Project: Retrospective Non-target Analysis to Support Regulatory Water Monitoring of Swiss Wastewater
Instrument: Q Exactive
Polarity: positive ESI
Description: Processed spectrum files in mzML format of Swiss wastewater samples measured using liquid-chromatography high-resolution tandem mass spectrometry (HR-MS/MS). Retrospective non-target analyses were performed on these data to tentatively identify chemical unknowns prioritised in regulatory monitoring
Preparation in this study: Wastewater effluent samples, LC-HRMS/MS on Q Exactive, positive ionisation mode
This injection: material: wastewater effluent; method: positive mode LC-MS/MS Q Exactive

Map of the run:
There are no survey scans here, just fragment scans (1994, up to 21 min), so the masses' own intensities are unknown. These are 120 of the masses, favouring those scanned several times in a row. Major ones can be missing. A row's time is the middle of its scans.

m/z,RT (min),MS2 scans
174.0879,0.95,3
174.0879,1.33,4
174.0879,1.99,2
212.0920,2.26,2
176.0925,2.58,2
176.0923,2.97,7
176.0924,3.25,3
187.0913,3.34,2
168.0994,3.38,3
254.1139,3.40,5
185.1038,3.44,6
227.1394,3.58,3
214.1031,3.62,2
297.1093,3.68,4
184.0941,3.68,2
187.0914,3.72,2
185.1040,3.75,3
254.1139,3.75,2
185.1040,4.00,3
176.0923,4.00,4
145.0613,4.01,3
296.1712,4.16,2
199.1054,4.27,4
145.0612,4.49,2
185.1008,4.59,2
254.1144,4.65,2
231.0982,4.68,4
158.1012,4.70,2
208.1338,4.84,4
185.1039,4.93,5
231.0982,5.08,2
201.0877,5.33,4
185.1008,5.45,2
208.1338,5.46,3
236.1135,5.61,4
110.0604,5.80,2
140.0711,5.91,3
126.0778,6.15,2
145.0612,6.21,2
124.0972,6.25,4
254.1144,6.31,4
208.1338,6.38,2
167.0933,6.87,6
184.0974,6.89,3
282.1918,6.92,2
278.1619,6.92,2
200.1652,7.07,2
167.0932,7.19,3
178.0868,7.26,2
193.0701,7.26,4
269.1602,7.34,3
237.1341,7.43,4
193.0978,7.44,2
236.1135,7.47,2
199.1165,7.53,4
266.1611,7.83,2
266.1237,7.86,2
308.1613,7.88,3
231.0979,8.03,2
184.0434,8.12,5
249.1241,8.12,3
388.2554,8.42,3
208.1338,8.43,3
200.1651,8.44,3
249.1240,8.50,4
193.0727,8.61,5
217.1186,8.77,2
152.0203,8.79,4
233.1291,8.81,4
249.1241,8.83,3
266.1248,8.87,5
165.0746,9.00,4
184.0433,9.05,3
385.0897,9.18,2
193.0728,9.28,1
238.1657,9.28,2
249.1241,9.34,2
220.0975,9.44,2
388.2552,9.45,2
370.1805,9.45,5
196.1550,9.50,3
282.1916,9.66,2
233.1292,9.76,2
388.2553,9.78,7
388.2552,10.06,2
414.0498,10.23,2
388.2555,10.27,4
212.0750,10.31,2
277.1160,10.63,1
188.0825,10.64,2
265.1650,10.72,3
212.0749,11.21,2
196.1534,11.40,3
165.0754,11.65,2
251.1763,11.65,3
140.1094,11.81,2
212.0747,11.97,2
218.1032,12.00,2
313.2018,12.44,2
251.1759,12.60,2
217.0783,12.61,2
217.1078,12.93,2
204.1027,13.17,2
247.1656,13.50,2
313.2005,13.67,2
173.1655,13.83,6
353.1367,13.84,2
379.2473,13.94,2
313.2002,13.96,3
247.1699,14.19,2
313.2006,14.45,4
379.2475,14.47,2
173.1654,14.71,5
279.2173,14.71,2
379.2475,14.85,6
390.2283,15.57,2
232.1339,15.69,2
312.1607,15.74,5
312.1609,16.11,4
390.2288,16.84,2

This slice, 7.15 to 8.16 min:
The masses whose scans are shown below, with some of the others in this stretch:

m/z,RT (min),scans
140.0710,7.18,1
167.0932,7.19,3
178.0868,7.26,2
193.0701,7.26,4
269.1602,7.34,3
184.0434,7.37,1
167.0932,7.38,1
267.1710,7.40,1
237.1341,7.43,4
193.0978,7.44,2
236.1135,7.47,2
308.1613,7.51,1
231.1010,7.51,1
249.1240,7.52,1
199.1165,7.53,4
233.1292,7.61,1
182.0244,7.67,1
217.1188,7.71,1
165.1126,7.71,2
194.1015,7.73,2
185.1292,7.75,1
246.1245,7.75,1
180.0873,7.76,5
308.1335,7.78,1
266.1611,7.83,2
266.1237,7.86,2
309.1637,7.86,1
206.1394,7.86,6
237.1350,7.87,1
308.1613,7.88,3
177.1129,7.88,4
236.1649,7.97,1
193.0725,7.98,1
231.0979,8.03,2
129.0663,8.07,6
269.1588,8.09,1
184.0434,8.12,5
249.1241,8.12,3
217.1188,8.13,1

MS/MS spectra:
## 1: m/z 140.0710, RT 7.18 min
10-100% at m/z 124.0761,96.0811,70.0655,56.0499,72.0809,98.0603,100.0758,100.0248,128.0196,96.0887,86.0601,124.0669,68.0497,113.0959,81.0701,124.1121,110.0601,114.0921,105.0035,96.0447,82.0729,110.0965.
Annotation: Ion formula C7H10NO2+; adduct and structure open. Estimated probability 0.98.
Fragment ions:
  56.0499 = C3H6N+
  68.0497 = C4H6N+
  70.0655 = C4H8N+
  81.0701 = C6H9+
  86.0601 = C4H8NO+
  96.0447 = C5H6NO+
  96.0811 = C6H10N+
  98.0603 = C5H8NO+
  110.0601 = C6H8NO+

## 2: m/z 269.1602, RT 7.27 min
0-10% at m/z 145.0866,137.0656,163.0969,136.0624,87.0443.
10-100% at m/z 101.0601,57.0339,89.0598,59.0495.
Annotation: C11H25O7+; most likely C11H24O7 as [M+H]+. No structure assigned. Estimated probability 0.99.
Structure candidates for C11H24O7 [M+H]+, most likely first:
  1,3-bis[2-(2-hydroxyethoxy)ethoxy]propan-2-ol, OCCOCCOCC(O)COCCOCCO (21%)
  2-[2-[2,3-bis(2-hydroxyethoxy)propoxy]ethoxy]ethanol, OCCOCCOCC(COCCO)OCCO (9%)
  2-[2-[1,3-bis(2-hydroxyethoxy)propan-2-yloxy]ethoxy]ethanol, OCCOCCOC(COCCO)COCCO (7%)
  OCCOCCOCC(CO)OCCOCCO (in silico) (3%)
  something else (60%)
Fragment ions:
  57.0339 = C3H5O+
  59.0495 = C3H7O+
  89.0598 = C4H9O2+
  101.0601 = C5H9O2+
  145.0866 = C7H13O3+
  163.0969 = C7H15O4+

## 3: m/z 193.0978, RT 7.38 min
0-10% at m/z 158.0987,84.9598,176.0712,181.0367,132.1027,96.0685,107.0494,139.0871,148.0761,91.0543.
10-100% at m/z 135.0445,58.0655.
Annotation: Ion formula C10H13N2O2+; adduct and structure open. Estimated probability 0.95.
Fragment ions:
  58.0655 = C3H8N+
  107.0494 = C7H7O+
  135.0445 = C8H7O2+
  139.0871 = C7H11N2O+
  176.0712 = C10H10NO2+

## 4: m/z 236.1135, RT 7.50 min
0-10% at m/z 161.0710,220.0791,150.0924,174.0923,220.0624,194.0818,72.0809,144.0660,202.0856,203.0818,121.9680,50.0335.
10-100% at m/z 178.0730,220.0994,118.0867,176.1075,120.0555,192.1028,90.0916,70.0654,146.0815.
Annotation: Fragments with one fitting formula: 161.0710 C9H9N2O+, 146.0815 C6H12NO3+, 144.0660 C6H10NO3+, 118.0867 C5H12NO2+, 90.0916 C4H12NO+, 72.0809 C4H10N+, 70.0654 C4H8N+.

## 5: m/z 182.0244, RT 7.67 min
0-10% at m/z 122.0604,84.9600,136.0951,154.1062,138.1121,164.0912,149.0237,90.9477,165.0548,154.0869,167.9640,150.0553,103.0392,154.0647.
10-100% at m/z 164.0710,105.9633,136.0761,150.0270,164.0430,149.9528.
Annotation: Unassigned.

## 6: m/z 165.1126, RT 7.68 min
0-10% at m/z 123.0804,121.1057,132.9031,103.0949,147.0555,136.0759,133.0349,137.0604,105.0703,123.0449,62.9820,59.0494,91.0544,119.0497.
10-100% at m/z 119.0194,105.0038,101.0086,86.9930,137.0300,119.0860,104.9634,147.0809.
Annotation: Ion formula probably C7H17O4+. The call may need more than this one scan. Some main peaks are unassigned, so the spectrum may be mixed.

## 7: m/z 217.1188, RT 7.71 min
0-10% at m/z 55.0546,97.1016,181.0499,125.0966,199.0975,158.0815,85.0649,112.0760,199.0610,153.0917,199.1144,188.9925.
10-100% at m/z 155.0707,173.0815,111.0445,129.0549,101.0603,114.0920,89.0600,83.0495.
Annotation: Tentative formulas, best first: C9H17N2O4+, score 0.79. The first would be C9H16N2O4 as [M+H]+. Assuming C9H17N2O4+: assigned product ions: 173.0815 C8H13O4+, 155.0707 C8H11O3+, 129.0549 C6H9O3+, 125.0966 C8H13O+, 114.0920 C6H12NO+, 111.0445 C6H7O2+, 101.0603 C5H9O2+, 97.1016 C7H13+, 89.0600 C4H9O2+, 83.0495 C5H7O+, 55.0546 C4H7+.

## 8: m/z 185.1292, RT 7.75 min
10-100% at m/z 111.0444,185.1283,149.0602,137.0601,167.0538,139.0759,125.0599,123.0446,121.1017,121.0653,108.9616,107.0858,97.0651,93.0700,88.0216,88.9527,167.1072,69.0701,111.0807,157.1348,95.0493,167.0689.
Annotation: Ion formula probably C9H17N2O2+. Estimated probability 0.89.
Fragment ions:
  69.0701 = C5H9+
  93.0700 = C7H9+
  95.0493 = C6H7O+
  97.0651 = C6H9O+
  107.0858 = C8H11+
  111.0444 = C6H7O2+
  111.0807 = C7H11O+
  121.0653 = C8H9O+
  125.0599 = C7H9O2+
  139.0759 = C8H11O2+
  157.1348 = C8H17N2O+
  185.1283 = C9H17N2O2+ (precursor)

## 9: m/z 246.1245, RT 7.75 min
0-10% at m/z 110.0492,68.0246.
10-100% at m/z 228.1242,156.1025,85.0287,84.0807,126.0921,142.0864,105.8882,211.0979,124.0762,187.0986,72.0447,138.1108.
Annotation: Fragments with one fitting formula: 156.1025 C8H14NO2+, 142.0864 C7H12NO2+, 126.0921 C7H12NO+, 124.0762 C7H10NO+, 85.0287 C4H5O2+, 84.0807 C5H10N+, 72.0447 C3H6NO+, 68.0246 C2H2N3+.

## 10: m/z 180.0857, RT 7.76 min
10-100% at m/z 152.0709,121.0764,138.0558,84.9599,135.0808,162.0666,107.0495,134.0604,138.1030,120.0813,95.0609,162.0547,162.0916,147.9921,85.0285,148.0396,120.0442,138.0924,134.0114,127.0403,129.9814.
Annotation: Fragments with one fitting formula: 120.0813 C8H10N+.

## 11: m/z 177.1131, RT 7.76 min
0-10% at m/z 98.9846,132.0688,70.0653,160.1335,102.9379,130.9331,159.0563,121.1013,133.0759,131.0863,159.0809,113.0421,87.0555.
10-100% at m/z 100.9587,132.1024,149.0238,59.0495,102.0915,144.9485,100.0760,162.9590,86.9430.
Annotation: Ion formula C8H17O4+; adduct and structure open. This scan alone may not settle the call.

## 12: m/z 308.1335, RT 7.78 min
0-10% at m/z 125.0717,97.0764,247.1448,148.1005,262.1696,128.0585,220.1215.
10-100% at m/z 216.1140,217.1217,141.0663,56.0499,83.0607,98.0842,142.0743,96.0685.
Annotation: Fragments with one fitting formula: 141.0663 C6H9N2O2+, 125.0717 C6H9N2O+, 97.0764 C5H9N2+, 83.0607 C4H7N2+, 56.0499 C3H6N+.

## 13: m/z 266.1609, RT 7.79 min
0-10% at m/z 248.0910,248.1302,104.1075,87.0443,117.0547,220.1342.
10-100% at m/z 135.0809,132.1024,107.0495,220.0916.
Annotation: Ion formula probably C11H24NO6+. This scan alone may not settle the call. Estimated probability 0.73.
Fragment ions:
  87.0443 = C4H7O2+
  107.0495 = C7H7O+
  135.0809 = C9H11O+

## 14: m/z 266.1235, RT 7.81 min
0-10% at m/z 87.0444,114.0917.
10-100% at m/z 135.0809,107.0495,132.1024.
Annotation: Fragments with one fitting formula: 132.1024 C6H14NO2+. Tentative formulas, best first: C10H20NO7+, score 0.44.

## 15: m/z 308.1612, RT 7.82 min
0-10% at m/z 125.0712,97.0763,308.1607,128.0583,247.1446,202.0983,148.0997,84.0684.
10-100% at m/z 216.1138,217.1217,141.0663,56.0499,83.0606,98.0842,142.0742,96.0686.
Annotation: Tentative formulas, best first: C15H22N3O4+, score 0.82. The first would be C15H21N3O4 as [M+H]+. Assuming C15H22N3O4+: peaks explained: 216.1138 C12H14N3O+, 141.0663 C6H9N2O2+, 125.0712 C6H9N2O+, 97.0763 C5H9N2+, 83.0606 C4H7N2+, 56.0499 C3H6N+.

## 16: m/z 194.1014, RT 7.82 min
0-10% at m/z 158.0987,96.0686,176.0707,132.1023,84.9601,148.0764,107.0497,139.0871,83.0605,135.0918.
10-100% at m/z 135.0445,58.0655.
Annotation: Fragments with one fitting formula: 132.1023 C6H14NO2+, 58.0655 C3H8N+.

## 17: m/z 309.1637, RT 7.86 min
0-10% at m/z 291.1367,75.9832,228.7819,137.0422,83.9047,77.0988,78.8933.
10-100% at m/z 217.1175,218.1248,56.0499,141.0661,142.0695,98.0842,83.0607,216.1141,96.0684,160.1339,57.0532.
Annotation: Fragments with one fitting formula: 141.0661 C6H9N2O2+, 83.0607 C4H7N2+, 56.0499 C3H6N+.

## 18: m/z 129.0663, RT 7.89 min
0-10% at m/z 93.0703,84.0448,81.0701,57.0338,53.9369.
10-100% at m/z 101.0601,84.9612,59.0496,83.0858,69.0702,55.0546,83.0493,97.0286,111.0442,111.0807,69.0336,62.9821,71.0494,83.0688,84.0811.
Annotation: Ion formula C5H9N2O2+; adduct and structure open.

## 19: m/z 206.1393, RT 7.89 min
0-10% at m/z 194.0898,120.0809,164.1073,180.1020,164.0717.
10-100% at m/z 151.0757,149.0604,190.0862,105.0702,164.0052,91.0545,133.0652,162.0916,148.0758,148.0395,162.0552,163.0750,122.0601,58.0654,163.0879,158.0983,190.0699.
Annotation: Fragments with one fitting formula: 58.0654 C3H8N+.

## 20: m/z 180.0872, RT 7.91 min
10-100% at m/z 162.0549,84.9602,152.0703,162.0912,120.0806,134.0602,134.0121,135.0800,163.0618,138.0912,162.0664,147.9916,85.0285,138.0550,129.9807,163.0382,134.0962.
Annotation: Losses from the precursor: NH3 to 163.0618.

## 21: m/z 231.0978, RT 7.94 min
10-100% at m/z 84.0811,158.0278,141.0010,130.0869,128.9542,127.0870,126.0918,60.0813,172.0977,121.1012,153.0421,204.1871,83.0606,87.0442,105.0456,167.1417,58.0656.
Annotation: Ion formula C9H15N2O5+; adduct and structure open. This scan alone may not settle the call. Estimated probability 0.95.
Fragment ions:
  58.0656 = C3H8N+
  60.0813 = C3H10N+
  83.0606 = C4H7N2+
  84.0811 = C5H10N+
  87.0442 = C4H7O2+
  105.0456 = C6H5N2+
  126.0918 = C7H12NO+
  127.0870 = C6H11N2O+
  130.0869 = C6H12NO2+
  153.0421 = C7H7NO3+•
  172.0977 = C8H14NO3+

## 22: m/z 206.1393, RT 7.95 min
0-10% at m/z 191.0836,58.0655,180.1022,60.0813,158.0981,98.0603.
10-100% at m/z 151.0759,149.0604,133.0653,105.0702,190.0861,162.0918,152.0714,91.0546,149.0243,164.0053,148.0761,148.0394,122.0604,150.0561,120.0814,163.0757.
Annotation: Ion formula probably C9H20NO4+. The call may need more than this one scan. Some main peaks are unassigned, so the spectrum may be mixed.

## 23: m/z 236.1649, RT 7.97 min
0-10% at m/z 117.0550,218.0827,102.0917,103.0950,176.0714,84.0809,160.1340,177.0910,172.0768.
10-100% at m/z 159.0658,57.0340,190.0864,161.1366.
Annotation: Fragments with one fitting formula: 102.0917 C5H12NO+, 57.0340 C3H5O+.

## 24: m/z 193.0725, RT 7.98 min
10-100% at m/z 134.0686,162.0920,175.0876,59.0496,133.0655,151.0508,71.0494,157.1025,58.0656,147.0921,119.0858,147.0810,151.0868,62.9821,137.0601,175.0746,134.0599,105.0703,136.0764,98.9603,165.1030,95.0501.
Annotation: Fragments with one fitting formula: 137.0601 C8H9O2+, 136.0764 C8H10NO+, 119.0858 C9H11+, 71.0494 C4H7O+, 59.0496 C3H7O+, 58.0656 C3H8N+.

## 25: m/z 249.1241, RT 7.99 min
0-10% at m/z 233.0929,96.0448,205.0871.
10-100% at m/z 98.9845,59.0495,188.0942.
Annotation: Fragments with one fitting formula: 96.0448 C5H6NO+, 59.0495 C3H7O+.

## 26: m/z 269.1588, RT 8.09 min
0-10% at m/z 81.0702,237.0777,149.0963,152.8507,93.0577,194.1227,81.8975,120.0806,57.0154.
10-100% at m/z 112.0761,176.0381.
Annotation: Fragments with one fitting formula: 149.0963 C10H13O+, 112.0761 C6H10NO+, 81.0702 C6H9+.

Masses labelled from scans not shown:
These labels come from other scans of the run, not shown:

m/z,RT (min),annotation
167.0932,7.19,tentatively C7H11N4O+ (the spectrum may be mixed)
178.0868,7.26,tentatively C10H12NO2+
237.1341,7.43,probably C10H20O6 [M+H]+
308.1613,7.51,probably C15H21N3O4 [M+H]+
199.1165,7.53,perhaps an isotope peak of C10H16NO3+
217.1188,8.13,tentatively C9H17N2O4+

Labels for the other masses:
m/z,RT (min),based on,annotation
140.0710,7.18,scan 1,C7H10NO2+
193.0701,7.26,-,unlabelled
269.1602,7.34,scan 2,probably C11H24O7 [M+H]+
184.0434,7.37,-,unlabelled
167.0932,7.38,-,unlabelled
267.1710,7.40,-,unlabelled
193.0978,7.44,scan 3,C10H13N2O2+
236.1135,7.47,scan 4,unlabelled
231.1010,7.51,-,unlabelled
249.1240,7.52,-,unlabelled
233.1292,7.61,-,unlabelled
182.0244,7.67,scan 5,unlabelled
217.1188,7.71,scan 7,unlabelled
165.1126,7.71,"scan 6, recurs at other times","tentatively C7H17O4+ (the spectrum may be mixed) (perhaps background, or a peak's tail)"
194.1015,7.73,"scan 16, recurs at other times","unlabelled (perhaps background, or a peak's tail)"
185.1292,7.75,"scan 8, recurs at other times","tentatively C9H17N2O2+ (perhaps background, or a peak's tail)"
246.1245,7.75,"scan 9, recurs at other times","unlabelled (perhaps background, or a peak's tail)"
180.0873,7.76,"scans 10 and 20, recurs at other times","unlabelled (perhaps background, or a peak's tail)"
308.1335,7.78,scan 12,unlabelled
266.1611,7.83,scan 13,tentatively C11H24NO6+
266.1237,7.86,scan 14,unlabelled
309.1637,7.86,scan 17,unlabelled
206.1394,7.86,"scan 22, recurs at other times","tentatively C9H20NO4+ (the spectrum may be mixed) (perhaps background, or a peak's tail)"
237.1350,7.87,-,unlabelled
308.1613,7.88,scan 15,unlabelled
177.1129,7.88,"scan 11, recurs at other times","probably C8H17O4+ (perhaps background, or a peak's tail)"
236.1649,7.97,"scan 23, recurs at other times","unlabelled (perhaps background, or a peak's tail)"
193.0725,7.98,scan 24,unlabelled
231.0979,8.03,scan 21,probably C9H15N2O5+
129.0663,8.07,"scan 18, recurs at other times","probably C5H9N2O2+ (perhaps background, or a peak's tail)"
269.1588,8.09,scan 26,unlabelled
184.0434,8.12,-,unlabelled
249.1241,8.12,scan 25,unlabelled